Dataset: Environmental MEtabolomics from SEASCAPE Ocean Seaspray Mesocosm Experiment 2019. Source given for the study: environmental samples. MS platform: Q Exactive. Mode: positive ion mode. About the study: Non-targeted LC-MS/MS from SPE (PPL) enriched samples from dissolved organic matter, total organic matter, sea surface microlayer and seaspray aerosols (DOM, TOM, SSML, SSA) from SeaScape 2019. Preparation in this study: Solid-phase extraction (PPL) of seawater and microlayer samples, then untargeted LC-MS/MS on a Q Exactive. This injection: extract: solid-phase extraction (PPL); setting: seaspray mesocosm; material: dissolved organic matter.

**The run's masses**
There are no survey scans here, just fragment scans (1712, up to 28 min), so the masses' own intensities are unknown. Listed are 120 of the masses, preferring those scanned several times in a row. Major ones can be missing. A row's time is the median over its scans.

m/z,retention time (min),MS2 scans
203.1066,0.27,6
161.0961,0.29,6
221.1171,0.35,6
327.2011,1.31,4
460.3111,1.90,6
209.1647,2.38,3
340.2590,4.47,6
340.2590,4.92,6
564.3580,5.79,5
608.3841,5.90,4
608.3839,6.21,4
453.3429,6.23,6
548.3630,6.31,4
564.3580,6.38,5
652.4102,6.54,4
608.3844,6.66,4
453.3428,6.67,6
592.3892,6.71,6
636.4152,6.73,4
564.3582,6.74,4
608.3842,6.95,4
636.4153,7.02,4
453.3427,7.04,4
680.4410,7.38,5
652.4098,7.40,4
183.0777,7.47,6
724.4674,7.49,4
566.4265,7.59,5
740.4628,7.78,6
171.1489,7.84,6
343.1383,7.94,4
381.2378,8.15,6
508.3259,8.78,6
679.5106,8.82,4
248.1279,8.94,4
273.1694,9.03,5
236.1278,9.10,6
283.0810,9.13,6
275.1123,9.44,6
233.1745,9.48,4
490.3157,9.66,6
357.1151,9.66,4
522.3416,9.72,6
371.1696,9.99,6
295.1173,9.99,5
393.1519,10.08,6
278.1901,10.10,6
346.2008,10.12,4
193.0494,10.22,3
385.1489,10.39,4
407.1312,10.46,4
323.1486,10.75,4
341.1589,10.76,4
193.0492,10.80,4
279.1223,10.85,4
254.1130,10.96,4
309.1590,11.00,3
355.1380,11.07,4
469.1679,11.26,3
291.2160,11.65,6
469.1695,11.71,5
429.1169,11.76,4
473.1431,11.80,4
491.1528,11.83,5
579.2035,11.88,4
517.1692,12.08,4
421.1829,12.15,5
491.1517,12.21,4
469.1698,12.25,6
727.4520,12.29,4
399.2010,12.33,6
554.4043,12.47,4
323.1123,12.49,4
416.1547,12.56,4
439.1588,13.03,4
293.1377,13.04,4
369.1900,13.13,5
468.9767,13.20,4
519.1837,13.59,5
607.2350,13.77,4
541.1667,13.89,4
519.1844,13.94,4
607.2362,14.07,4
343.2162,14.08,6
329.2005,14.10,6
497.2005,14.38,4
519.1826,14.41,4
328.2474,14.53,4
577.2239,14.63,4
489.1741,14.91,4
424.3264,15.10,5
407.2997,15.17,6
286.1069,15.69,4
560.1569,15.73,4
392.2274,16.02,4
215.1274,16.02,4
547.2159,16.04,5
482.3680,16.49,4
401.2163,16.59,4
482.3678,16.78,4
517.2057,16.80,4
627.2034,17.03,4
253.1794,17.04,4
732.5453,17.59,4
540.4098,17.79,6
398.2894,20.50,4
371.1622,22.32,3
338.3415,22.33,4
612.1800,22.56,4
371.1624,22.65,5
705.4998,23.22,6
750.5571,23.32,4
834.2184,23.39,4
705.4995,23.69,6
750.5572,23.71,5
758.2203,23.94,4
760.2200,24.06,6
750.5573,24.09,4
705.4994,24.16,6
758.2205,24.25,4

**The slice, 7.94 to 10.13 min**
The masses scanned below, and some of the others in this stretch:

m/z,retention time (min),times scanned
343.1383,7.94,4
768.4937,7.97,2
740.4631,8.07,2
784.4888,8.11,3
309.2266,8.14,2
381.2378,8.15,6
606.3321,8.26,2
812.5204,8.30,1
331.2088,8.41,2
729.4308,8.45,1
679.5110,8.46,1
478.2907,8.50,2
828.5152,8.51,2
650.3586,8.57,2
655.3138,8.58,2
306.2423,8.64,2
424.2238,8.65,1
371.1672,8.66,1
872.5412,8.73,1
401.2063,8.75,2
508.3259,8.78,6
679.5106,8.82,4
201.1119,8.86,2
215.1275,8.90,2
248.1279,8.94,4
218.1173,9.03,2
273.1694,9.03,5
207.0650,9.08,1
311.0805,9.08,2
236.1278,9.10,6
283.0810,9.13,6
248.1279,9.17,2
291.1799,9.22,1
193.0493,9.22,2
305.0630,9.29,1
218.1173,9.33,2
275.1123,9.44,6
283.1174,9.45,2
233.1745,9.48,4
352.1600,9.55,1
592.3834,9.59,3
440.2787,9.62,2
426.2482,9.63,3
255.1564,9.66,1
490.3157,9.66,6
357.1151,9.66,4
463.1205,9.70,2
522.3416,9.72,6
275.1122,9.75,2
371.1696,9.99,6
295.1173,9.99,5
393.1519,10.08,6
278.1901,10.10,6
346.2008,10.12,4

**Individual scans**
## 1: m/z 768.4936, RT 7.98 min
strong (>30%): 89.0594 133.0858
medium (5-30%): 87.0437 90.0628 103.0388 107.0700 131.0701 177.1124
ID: C34H74NO17+; most likely C34H70O17 as [M+NH4]+. No structure assigned. (p = 0.83). Likely class: Organooxygen compounds.
Possible structures for C34H70O17 [M+NH4]+ (probability):
CCOCCOCCOCCOCCOCCOCCOCCOCCOCCOCCOCCOCCOCCOCCOCCOCCO (in silico): 14%
none of these: 86%
Peaks:
177.1124 C8H17O4+
133.0858 C6H13O3+
131.0701 C6H11O3+
107.0700 C4H11O3+
103.0388 C4H7O3+
89.0594 C4H9O2+
87.0437 C4H7O2+

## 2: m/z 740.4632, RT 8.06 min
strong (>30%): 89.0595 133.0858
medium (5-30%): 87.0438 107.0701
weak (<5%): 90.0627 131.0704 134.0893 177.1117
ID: Likely HO-PEG16-OH, OCCOCCOCCOCCOCCOCCOCCOCCOCCOCCOCCOCCOCCOCCOCCOCCO (C32H66O17, [M+NH4]+). (p = 0.84). Likely class: Organooxygen compounds.
Possible structures for C32H66O17 [M+NH4]+ (probability):
HO-PEG16-OH, OCCOCCOCCOCCOCCOCCOCCOCCOCCOCCOCCOCCOCCOCCOCCOCCO: 84%
none of these: 16%
Peaks:
177.1117 C8H17O4+ (piece *CCOCCOCCOCCO)
133.0858 C6H13O3+ (piece *CCOCCOCCO)
131.0704 C6H11O3+
107.0701 C4H11O3+ (piece *OCCOCCO)
89.0595 C4H9O2+ (piece *CCOCCO)
87.0438 C4H7O2+

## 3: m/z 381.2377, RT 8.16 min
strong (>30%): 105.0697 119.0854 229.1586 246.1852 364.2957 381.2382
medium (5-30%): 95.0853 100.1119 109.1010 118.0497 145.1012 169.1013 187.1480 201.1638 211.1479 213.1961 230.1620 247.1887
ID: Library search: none. Formula candidates: C20H33N2O5+ 0.56. Top candidate: [M+H]+ of C20H32N2O5. Assuming C20H33N2O5+: assigned product ions: 246.1852 C16H24NO+, 229.1586 C16H21O+, 213.1961 C12H25N2O+, 201.1638 C15H21+, 187.1480 C14H19+, 169.1013 C13H13+, 145.1012 C11H13+, 119.0854 C9H11+, 118.0497 C4H8NO3+, 109.1010 C8H13+, 105.0697 C8H9+, 100.1119 C6H14N+, 95.0853 C7H11+.

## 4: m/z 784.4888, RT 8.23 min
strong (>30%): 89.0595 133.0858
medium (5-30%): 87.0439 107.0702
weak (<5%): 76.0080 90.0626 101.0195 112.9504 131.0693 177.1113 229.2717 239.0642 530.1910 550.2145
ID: Likely HO-PEG17-OH, OCCOCCOCCOCCOCCOCCOCCOCCOCCOCCOCCOCCOCCOCCOCCOCCOCCO (C34H70O18, [M+NH4]+). (p = 0.85). Likely class: Organooxygen compounds.
Possible structures for C34H70O18 [M+NH4]+ (probability):
HO-PEG17-OH, OCCOCCOCCOCCOCCOCCOCCOCCOCCOCCOCCOCCOCCOCCOCCOCCOCCO: 85%
none of these: 15%
Peaks:
133.0858 C6H13O3+ (piece *CCOCCOCCO)
107.0702 C4H11O3+ (piece *OCCOCCO)
89.0595 C4H9O2+ (piece *CCOCCO)
87.0439 C4H7O2+

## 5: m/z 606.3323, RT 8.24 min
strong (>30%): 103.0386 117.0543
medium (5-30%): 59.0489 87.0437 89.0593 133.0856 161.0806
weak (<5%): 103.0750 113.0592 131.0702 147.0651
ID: Likely COC(=O)COCCOCCOCCOCCOCCOCCOCCOCCOCCOCCOCC(=O)O (C25H48O15, [M+NH4]+). (p = 0.71). Likely class: Carboxylic acids and derivatives.
Possible structures for C25H48O15 [M+NH4]+ (probability):
COC(=O)COCCOCCOCCOCCOCCOCCOCCOCCOCCOCCOCC(=O)O: 71%
none of these: 29%
Peaks:
161.0806 C7H13O4+ (piece *CCOCCOCC(=O)OC)
133.0856 C6H13O3+
117.0543 C5H9O3+ (piece *CCOCC(=O)OC)
103.0386 C4H7O3+
89.0593 C4H9O2+
87.0437 C4H7O2+
59.0489 C3H7O+

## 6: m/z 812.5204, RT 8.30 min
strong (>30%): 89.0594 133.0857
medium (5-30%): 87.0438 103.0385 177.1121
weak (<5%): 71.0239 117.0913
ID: C36H78NO18+; most likely C36H74O18 as [M+NH4]+. No structure assigned. (p = 0.85). Likely class: Organooxygen compounds. A better scan would help confirm this.
Possible structures for C36H74O18 [M+NH4]+ (probability):
CCC(COCCOCCOCCOCCOCCO)(COCCOCCOCCOCCOCCO)COCCOCCOCCOCCOCCO: 29%
CCC(COCCOCCOCCOCCO)(COCCOCCOCCOCCO)COCCOCCOCCOCCOCCOCCOCCO (in silico): 4%
CCC(CO)(COCCOCCOCCOCCOCCOCCOCCO)COCCOCCOCCOCCOCCOCCOCCOCCO (in silico): 3%
none of these: 64%
Peaks:
177.1121 C8H17O4+
133.0857 C6H13O3+
117.0913 C6H13O2+
103.0385 C4H7O3+
89.0594 C4H9O2+
87.0438 C4H7O2+

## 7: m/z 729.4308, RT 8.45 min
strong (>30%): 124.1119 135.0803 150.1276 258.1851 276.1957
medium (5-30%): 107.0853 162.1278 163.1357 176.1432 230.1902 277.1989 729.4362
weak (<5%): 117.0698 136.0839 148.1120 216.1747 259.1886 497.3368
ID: Best ion formula, uncertain: C40H61N2O10+. (p = 0.56).
Peaks:
729.4362 C40H61N2O10+ precursor
276.1957 C17H26NO2+
258.1851 C17H24NO+
230.1902 C16H24N+
176.1432 C12H18N+
163.1357 C11H17N+•
162.1278 C11H16N+
150.1276 C10H16N+
135.0803 C9H11O+
124.1119 C8H14N+
107.0853 C8H11+

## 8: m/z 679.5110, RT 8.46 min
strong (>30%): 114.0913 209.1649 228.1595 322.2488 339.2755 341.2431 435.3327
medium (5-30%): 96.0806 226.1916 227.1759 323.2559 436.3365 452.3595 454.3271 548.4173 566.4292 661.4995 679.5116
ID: Best ion formula, uncertain: C36H67N6O6+. A better scan would help confirm this. (p = 0.79).
Peaks:
679.5116 C36H67N6O6+ precursor
661.4995 C36H65N6O5+ (loss of H2O)
566.4292 C35H56N3O3+
454.3271 C24H44N3O5+
435.3327 C24H43N4O3+
339.2755 C18H35N4O2+
323.2559 C18H33N3O2+•
322.2488 C18H32N3O2+
228.1595 C12H22NO3+
226.1916 C12H24N3O+
209.1649 C12H21N2O+
114.0913 C6H12NO+
96.0806 C6H10N+

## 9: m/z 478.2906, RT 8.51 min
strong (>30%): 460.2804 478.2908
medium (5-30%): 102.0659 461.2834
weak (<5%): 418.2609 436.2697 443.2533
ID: C25H40N3O6+; most likely C25H39N3O6 as [M+H]+. No structure assigned. (p = 0.88).
Peaks:
478.2908 C25H40N3O6+ precursor
460.2804 C25H38N3O5+ (loss of H2O)
443.2533 C25H35N2O5+ (loss of H2O + NH3)
102.0659 C3H8N3O+

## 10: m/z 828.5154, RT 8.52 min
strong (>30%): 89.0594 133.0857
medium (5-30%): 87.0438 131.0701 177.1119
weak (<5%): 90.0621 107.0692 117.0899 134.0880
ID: [M+NH4]+ of C36H74O19; best candidate, uncertain: OCCOCCOCCOCCOCCOCCOCCOCCOCCOCCOCCOCCOCCOCCOCCOCCOCCOCCO. (p = 0.70). Likely class: Organooxygen compounds.
Possible structures for C36H74O19 [M+NH4]+ (probability):
OCCOCCOCCOCCOCCOCCOCCOCCOCCOCCOCCOCCOCCOCCOCCOCCOCCOCCO: 70%
none of these: 30%
Peaks:
177.1119 C8H17O4+
133.0857 C6H13O3+
131.0701 C6H11O3+
89.0594 C4H9O2+
87.0438 C4H7O2+

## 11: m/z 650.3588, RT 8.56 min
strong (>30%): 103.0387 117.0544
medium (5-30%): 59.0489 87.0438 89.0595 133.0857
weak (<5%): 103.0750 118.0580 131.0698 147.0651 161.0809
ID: Likely COC(=O)COCCOCCOCCOCCOCCOCCOCCOCCOCCOCCOCCOCC(=O)O (C27H52O16, [M+NH4]+). (p = 0.71). Likely class: Carboxylic acids and derivatives.
Possible structures for C27H52O16 [M+NH4]+ (probability):
COC(=O)COCCOCCOCCOCCOCCOCCOCCOCCOCCOCCOCCOCC(=O)O: 71%
none of these: 29%
Peaks:
161.0809 C7H13O4+ (piece *CCOCCOCC(=O)OC)
133.0857 C6H13O3+
117.0544 C5H9O3+ (piece *CCOCC(=O)OC)
103.0387 C4H7O3+
89.0595 C4H9O2+
87.0438 C4H7O2+
59.0489 C3H7O+

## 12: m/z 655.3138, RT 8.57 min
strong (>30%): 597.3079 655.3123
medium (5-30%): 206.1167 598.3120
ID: Appears at about the same time as scan 11, and the two masses fit one molecule, C27H52O16, as [M+NH4]+ there and [M+Na]+ here. [M+Na]+ of C27H52O16; best candidate, uncertain: COC(=O)COCCOCCOCCOCCOCCOCCOCCOCCOCCOCCOCCOCC(=O)O. (p = 0.65). Likely class: Carboxylic acids and derivatives. Another ion of the same compound would help confirm this.
Peaks:
655.3123 C27H52NaO16+ precursor
597.3079 C25H50NaO14+ (loss of C2H2O2)

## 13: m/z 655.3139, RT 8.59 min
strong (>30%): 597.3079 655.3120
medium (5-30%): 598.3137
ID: Comes out with scan 11, and the two masses fit one molecule, C27H52O16, as [M+NH4]+ there and [M+Na]+ here. [M+Na]+ of C27H52O16; best candidate, uncertain: COC(=O)COCCOCCOCCOCCOCCOCCOCCOCCOCCOCCOCCOCC(=O)O. (p = 0.65). Likely class: Carboxylic acids and derivatives. Another ion of the same compound would help confirm this.
Peaks:
655.3120 C27H52NaO16+ precursor
597.3079 C25H50NaO14+ (loss of C2H2O2)

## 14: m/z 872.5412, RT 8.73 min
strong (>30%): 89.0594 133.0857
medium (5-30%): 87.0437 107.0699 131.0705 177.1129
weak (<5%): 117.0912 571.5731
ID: Likely OCCOCCOCCOCCOCCOCCOCCOCCOCCOCCOCCOCCOCCOCCOCCOCCOCCOCCOCCO (C38H78O20, [M+NH4]+). (p = 0.73). Likely class: Organooxygen compounds.
Possible structures for C38H78O20 [M+NH4]+ (probability):
OCCOCCOCCOCCOCCOCCOCCOCCOCCOCCOCCOCCOCCOCCOCCOCCOCCOCCOCCO: 73%
none of these: 27%
Peaks:
133.0857 C6H13O3+ (piece *CCOCCOCCO)
131.0705 C6H11O3+
107.0699 C4H11O3+ (piece *OCCOCCO)
89.0594 C4H9O2+ (piece *CCOCCO)
87.0437 C4H7O2+

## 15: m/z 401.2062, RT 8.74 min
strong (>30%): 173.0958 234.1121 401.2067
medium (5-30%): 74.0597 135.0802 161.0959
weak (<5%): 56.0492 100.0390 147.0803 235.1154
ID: C22H29N2O5+; most likely C22H28N2O5 as [M+H]+. No structure assigned. (p = 0.88).
Possible structures for C22H28N2O5 [M+H]+ (probability):
CC(Cc1ccc(OCC2CNC(=O)O2)cc1)NCC(O)COc1ccccc1 (in silico): 20%
none of these: 80%
Peaks:
401.2067 C22H29N2O5+ precursor
234.1121 C13H16NO3+ (loss of C9H13NO2)
173.0958 C12H13O+
161.0959 C11H13O+
147.0803 C10H11O+
135.0802 C9H11O+
74.0597 C3H8NO+

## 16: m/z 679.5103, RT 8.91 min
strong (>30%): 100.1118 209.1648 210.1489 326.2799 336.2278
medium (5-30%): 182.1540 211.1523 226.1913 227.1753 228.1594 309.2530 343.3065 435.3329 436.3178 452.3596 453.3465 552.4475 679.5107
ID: Tentatively O=C1CCCCC(=O)NCCCCCCNC(=O)CCCCC(=O)NCCCCCCNC(=O)CCCCC(=O)NCCCCCCN1 or a related isomer (C36H66N6O6, [M+H]+). (p = 0.51). Likely class: Lactams.
Possible structures for C36H66N6O6 [M+H]+ (probability):
O=C1CCCCC(=O)NCCCCCCNC(=O)CCCCC(=O)NCCCCCCNC(=O)CCCCC(=O)NCCCCCCN1: 35%
none of these: 65%
Peaks:
679.5107 C36H67N6O6+ precursor
552.4475 C30H58N5O4+ (loss of C6H9NO2)
435.3329 C24H43N4O3+
343.3065 C18H39N4O2+
336.2278 C18H30N3O3+
326.2799 C18H36N3O2+
309.2530 C18H33N2O2+
228.1594 C12H22NO3+
227.1753 C12H23N2O2+
226.1913 C12H24N3O+
210.1489 C12H20NO2+
209.1648 C12H21N2O+
182.1540 C11H20NO+
100.1118 C6H14N+

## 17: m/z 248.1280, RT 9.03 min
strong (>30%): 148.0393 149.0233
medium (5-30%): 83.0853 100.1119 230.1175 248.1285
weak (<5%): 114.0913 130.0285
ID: Likely 2-(cyclohexylcarbamoyl)benzoic acid, O=C(O)c1ccccc1C(=O)NC1CCCCC1 (C14H17NO3, [M+H]+). (p = 0.76). Likely class: Benzene and substituted derivatives.
Possible structures for C14H17NO3 [M+H]+ (probability):
2-(cyclohexylcarbamoyl)benzoic acid, O=C(O)c1ccccc1C(=O)NC1CCCCC1: 76%
none of these: 24%
Peaks:
248.1285 C14H18NO3+ precursor
230.1175 C14H16NO2+ (loss of H2O)
149.0233 C8H5O3+ (piece *C(=O)c1ccccc1C(=O)O)
148.0393 C8H6NO2+ (loss of C6H12O)
114.0913 C6H12NO+ (loss of C8H6O2)
100.1119 C6H14N+ (piece *NC1CCCCC1)
83.0853 C6H11+ (piece *C1CCCCC1)

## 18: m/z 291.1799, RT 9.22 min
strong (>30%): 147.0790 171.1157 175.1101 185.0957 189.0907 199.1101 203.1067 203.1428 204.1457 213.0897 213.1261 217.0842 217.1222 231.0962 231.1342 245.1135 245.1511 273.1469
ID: Composition C14H27O6+; not identified further. Another ion of the same compound would help confirm this.

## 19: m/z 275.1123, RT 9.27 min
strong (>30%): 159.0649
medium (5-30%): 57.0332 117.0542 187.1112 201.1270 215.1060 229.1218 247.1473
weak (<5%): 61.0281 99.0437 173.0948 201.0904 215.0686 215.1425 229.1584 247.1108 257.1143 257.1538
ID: Best ion formula, uncertain: C12H19O7+. (p = 0.57).
Possible structures for C12H18O7 [M+H]+ (probability):
2,3-diacetyloxypropyl 4-oxopentanoate, CC(=O)CCC(=O)OCC(COC(C)=O)OC(C)=O: 9%
CC(=O)CCC(=O)OC(COC(C)=O)COC(C)=O (in silico): 8%
none of these: 83%
Peaks:
159.0649 C7H11O4+ (loss of C5H8O3)
117.0542 C5H9O3+ (loss of C7H10O4)
57.0332 C3H5O+

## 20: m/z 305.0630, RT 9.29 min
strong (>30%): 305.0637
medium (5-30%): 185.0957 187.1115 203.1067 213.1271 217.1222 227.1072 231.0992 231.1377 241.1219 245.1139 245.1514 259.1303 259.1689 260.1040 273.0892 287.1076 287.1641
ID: Composition C13H14NaO7+; not identified further. Another ion of the same compound would help confirm this.

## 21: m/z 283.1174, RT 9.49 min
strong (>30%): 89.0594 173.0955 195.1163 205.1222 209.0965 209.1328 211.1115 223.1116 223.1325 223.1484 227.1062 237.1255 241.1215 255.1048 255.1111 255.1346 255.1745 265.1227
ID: Best ion formula, uncertain: C14H19O6+. A better scan would help confirm this.

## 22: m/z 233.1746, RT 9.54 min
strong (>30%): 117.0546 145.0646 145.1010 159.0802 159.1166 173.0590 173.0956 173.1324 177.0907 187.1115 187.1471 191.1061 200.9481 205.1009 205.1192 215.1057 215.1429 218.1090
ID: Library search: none. Formula: undetermined. Fragments with one fitting formula: 117.0546 C5H9O3+.

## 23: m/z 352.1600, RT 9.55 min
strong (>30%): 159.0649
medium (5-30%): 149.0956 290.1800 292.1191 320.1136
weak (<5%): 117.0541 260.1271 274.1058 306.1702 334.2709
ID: C14H26NO9+; most likely C14H22O9 as [M+NH4]+. No structure assigned. A better scan would help confirm this. (p = 0.92).
Possible structures for C14H22O9 [M+NH4]+ (probability):
[2-acetyloxy-3-(2,3-diacetyloxypropoxy)propyl] acetate, CC(=O)OCC(COCC(COC(C)=O)OC(C)=O)OC(C)=O: 16%
CC(=O)OCC(COC(C)=O)OC(COC(C)=O)COC(C)=O: 9%
CC(=O)OCC(COC(C)=O)OCC(COC(C)=O)OC(C)=O: 3%
none of these: 72%
Peaks:
159.0649 C7H11O4+ (loss of C7H15NO5)
149.0956 C10H13O+
117.0541 C5H9O3+

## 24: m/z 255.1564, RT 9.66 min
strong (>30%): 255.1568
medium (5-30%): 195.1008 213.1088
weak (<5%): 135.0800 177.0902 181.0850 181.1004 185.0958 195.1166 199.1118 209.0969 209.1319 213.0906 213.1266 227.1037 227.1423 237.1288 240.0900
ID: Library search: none. Formula: undetermined. Neutral losses: C3H6 to 213.1088.

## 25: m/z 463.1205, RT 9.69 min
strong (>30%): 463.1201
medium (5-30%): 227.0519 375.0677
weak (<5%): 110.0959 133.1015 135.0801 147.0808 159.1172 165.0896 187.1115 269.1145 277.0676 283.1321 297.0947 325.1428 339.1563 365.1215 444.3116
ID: Best ion formula, uncertain: C20H24NaO11+. (p = 0.60).
Peaks:
463.1201 C20H24NaO11+ precursor
375.0677 C16H16NaO9+ (loss of C4H8O2)
365.1215 C18H21O8+ (loss of C2H3NaO3)
297.0947 C12H18NaO7+ (loss of C8H6O4)
283.1321 C18H19O3+ (loss of C2H5NaO8)
277.0676 C12H14NaO6+ (loss of C8H10O5)
269.1145 C15H18NaO3+ (loss of C5H6O8)
227.0519 C8H12NaO6+
187.1115 C13H15O+
159.1172 C12H15+
147.0808 C10H11O+
135.0801 C9H11O+
133.1015 C10H13+

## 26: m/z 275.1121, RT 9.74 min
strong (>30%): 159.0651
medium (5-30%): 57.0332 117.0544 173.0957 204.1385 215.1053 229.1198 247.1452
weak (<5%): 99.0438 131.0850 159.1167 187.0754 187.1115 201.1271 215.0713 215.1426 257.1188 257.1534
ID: Best ion formula, uncertain: C12H19O7+. (p = 0.57).
Possible structures for C12H18O7 [M+H]+ (probability):
2,3-diacetyloxypropyl 4-oxopentanoate, CC(=O)CCC(=O)OCC(COC(C)=O)OC(C)=O: 9%
CC(=O)CCC(=O)OC(COC(C)=O)COC(C)=O (in silico): 8%
none of these: 83%
Peaks:
159.0651 C7H11O4+ (loss of C5H8O3)
117.0544 C5H9O3+ (loss of C7H10O4)
57.0332 C3H5O+

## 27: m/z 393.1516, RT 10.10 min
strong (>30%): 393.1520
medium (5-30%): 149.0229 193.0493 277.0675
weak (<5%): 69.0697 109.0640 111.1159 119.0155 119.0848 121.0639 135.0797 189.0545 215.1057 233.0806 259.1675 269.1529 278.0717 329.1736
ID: C18H26NaO8+; most likely C18H26O8 as [M+Na]+. No structure assigned. (p = 0.77).
Peaks:
393.1520 C18H26NaO8+ precursor
277.0675 C12H14NaO6+ (loss of C6H12O2)
233.0806 C13H13O4+
215.1057 C14H15O2+
193.0493 C10H9O4+
189.0545 C11H9O3+
149.0229 C8H5O3+
135.0797 C9H11O+
121.0639 C8H9O+
119.0848 C9H11+
111.1159 C8H15+
109.0640 C7H9O+
69.0697 C5H9+

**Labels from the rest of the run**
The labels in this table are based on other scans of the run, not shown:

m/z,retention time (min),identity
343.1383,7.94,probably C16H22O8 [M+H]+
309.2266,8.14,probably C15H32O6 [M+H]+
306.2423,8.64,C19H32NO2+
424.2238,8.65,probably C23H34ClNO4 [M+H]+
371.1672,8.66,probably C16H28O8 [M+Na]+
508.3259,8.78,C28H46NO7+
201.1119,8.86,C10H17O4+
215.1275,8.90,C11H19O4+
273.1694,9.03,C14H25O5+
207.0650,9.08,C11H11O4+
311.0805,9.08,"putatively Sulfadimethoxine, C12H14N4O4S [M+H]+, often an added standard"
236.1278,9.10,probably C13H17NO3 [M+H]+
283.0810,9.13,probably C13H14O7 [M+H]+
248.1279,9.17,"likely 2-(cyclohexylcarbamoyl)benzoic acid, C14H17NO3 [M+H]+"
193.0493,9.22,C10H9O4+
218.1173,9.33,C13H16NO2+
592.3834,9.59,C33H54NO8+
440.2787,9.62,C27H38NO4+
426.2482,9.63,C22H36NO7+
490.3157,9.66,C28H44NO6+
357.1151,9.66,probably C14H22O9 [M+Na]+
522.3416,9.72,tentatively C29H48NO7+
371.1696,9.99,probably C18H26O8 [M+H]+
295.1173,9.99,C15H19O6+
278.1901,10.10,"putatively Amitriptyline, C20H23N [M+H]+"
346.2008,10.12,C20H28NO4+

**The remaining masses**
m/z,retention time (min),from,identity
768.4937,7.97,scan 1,"probably C34H70O17 [M+NH4]+, in a PEG-type series, so probably a contaminant"
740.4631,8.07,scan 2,"likely HO-PEG16-OH, C32H66O17 [M+NH4]+, usually a lab contaminant"
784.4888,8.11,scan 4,"likely HO-PEG17-OH, C34H70O18 [M+NH4]+, usually a lab contaminant"
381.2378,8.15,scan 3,not assigned
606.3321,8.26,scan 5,"likely COC(=O)COCCOCCOCCOCCOCCOCCOCCOCCOCCOCCOCC(=O)O, C25H48O15 [M+NH4]+, usually a lab contaminant"
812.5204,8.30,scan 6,"probably C36H74O18 [M+NH4]+, in a PEG-type series, so probably a contaminant"
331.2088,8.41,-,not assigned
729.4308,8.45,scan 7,tentatively C40H61N2O10+
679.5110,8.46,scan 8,tentatively C36H67N6O6+
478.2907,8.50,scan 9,probably C25H39N3O6 [M+H]+
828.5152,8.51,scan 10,"tentatively OCCOCCOCCOCCOCCOCCOCCOCCOCCOCCOCCOCCOCCOCCOCCOCCOCCOCCO, C36H74O19 [M+NH4]+, usually a lab contaminant"
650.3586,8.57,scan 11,"likely COC(=O)COCCOCCOCCOCCOCCOCCOCCOCCOCCOCCOCCOCC(=O)O, C27H52O16 [M+NH4]+, usually a lab contaminant"
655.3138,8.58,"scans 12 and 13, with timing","probably [M+Na]+ of the molecule that gives 650.3586 (C27H52O16), usually a lab contaminant"
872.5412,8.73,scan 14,"likely OCCOCCOCCOCCOCCOCCOCCOCCOCCOCCOCCOCCOCCOCCOCCOCCOCCOCCOCCO, C38H78O20 [M+NH4]+, usually a lab contaminant"
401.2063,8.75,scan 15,probably C22H28N2O5 [M+H]+
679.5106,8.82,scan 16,"tentatively O=C1CCCCC(=O)NCCCCCCNC(=O)CCCCC(=O)NCCCCCCNC(=O)CCCCC(=O)NCCCCCCN1 or an isomer, C36H66N6O6 [M+H]+, usually a lab contaminant"
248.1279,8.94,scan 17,"likely 2-(cyclohexylcarbamoyl)benzoic acid, C14H17NO3 [M+H]+"
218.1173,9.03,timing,probably [M+H-H2O]+ of the molecule that gives 236.1278 (C13H17NO3)
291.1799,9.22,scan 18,probably C14H27O6+
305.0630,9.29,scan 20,probably C13H14NaO7+
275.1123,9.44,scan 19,tentatively C12H19O7+
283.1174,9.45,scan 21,tentatively C14H19O6+
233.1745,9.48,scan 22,not assigned
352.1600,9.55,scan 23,probably C14H22O9 [M+NH4]+
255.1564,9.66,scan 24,not assigned
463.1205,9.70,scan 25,tentatively C20H24NaO11+
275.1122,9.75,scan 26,tentatively C12H19O7+
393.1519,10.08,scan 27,probably C18H26O8 [M+Na]+

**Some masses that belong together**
- At 8.57 min, 2 masses probably come from one molecule, likely COC(=O)COCCOCCOCCOCCOCCOCCOCCOCCOCCOCCOCCOCC(=O)O (C27H52O16), usually a lab contaminant: 650.3586 [M+NH4]+ and 655.3138 [M+Na]+.
- At 9.10 min, 2 masses probably come from one molecule, C13H17NO3: 236.1278 [M+H]+ and 218.1173 [M+H-H2O]+.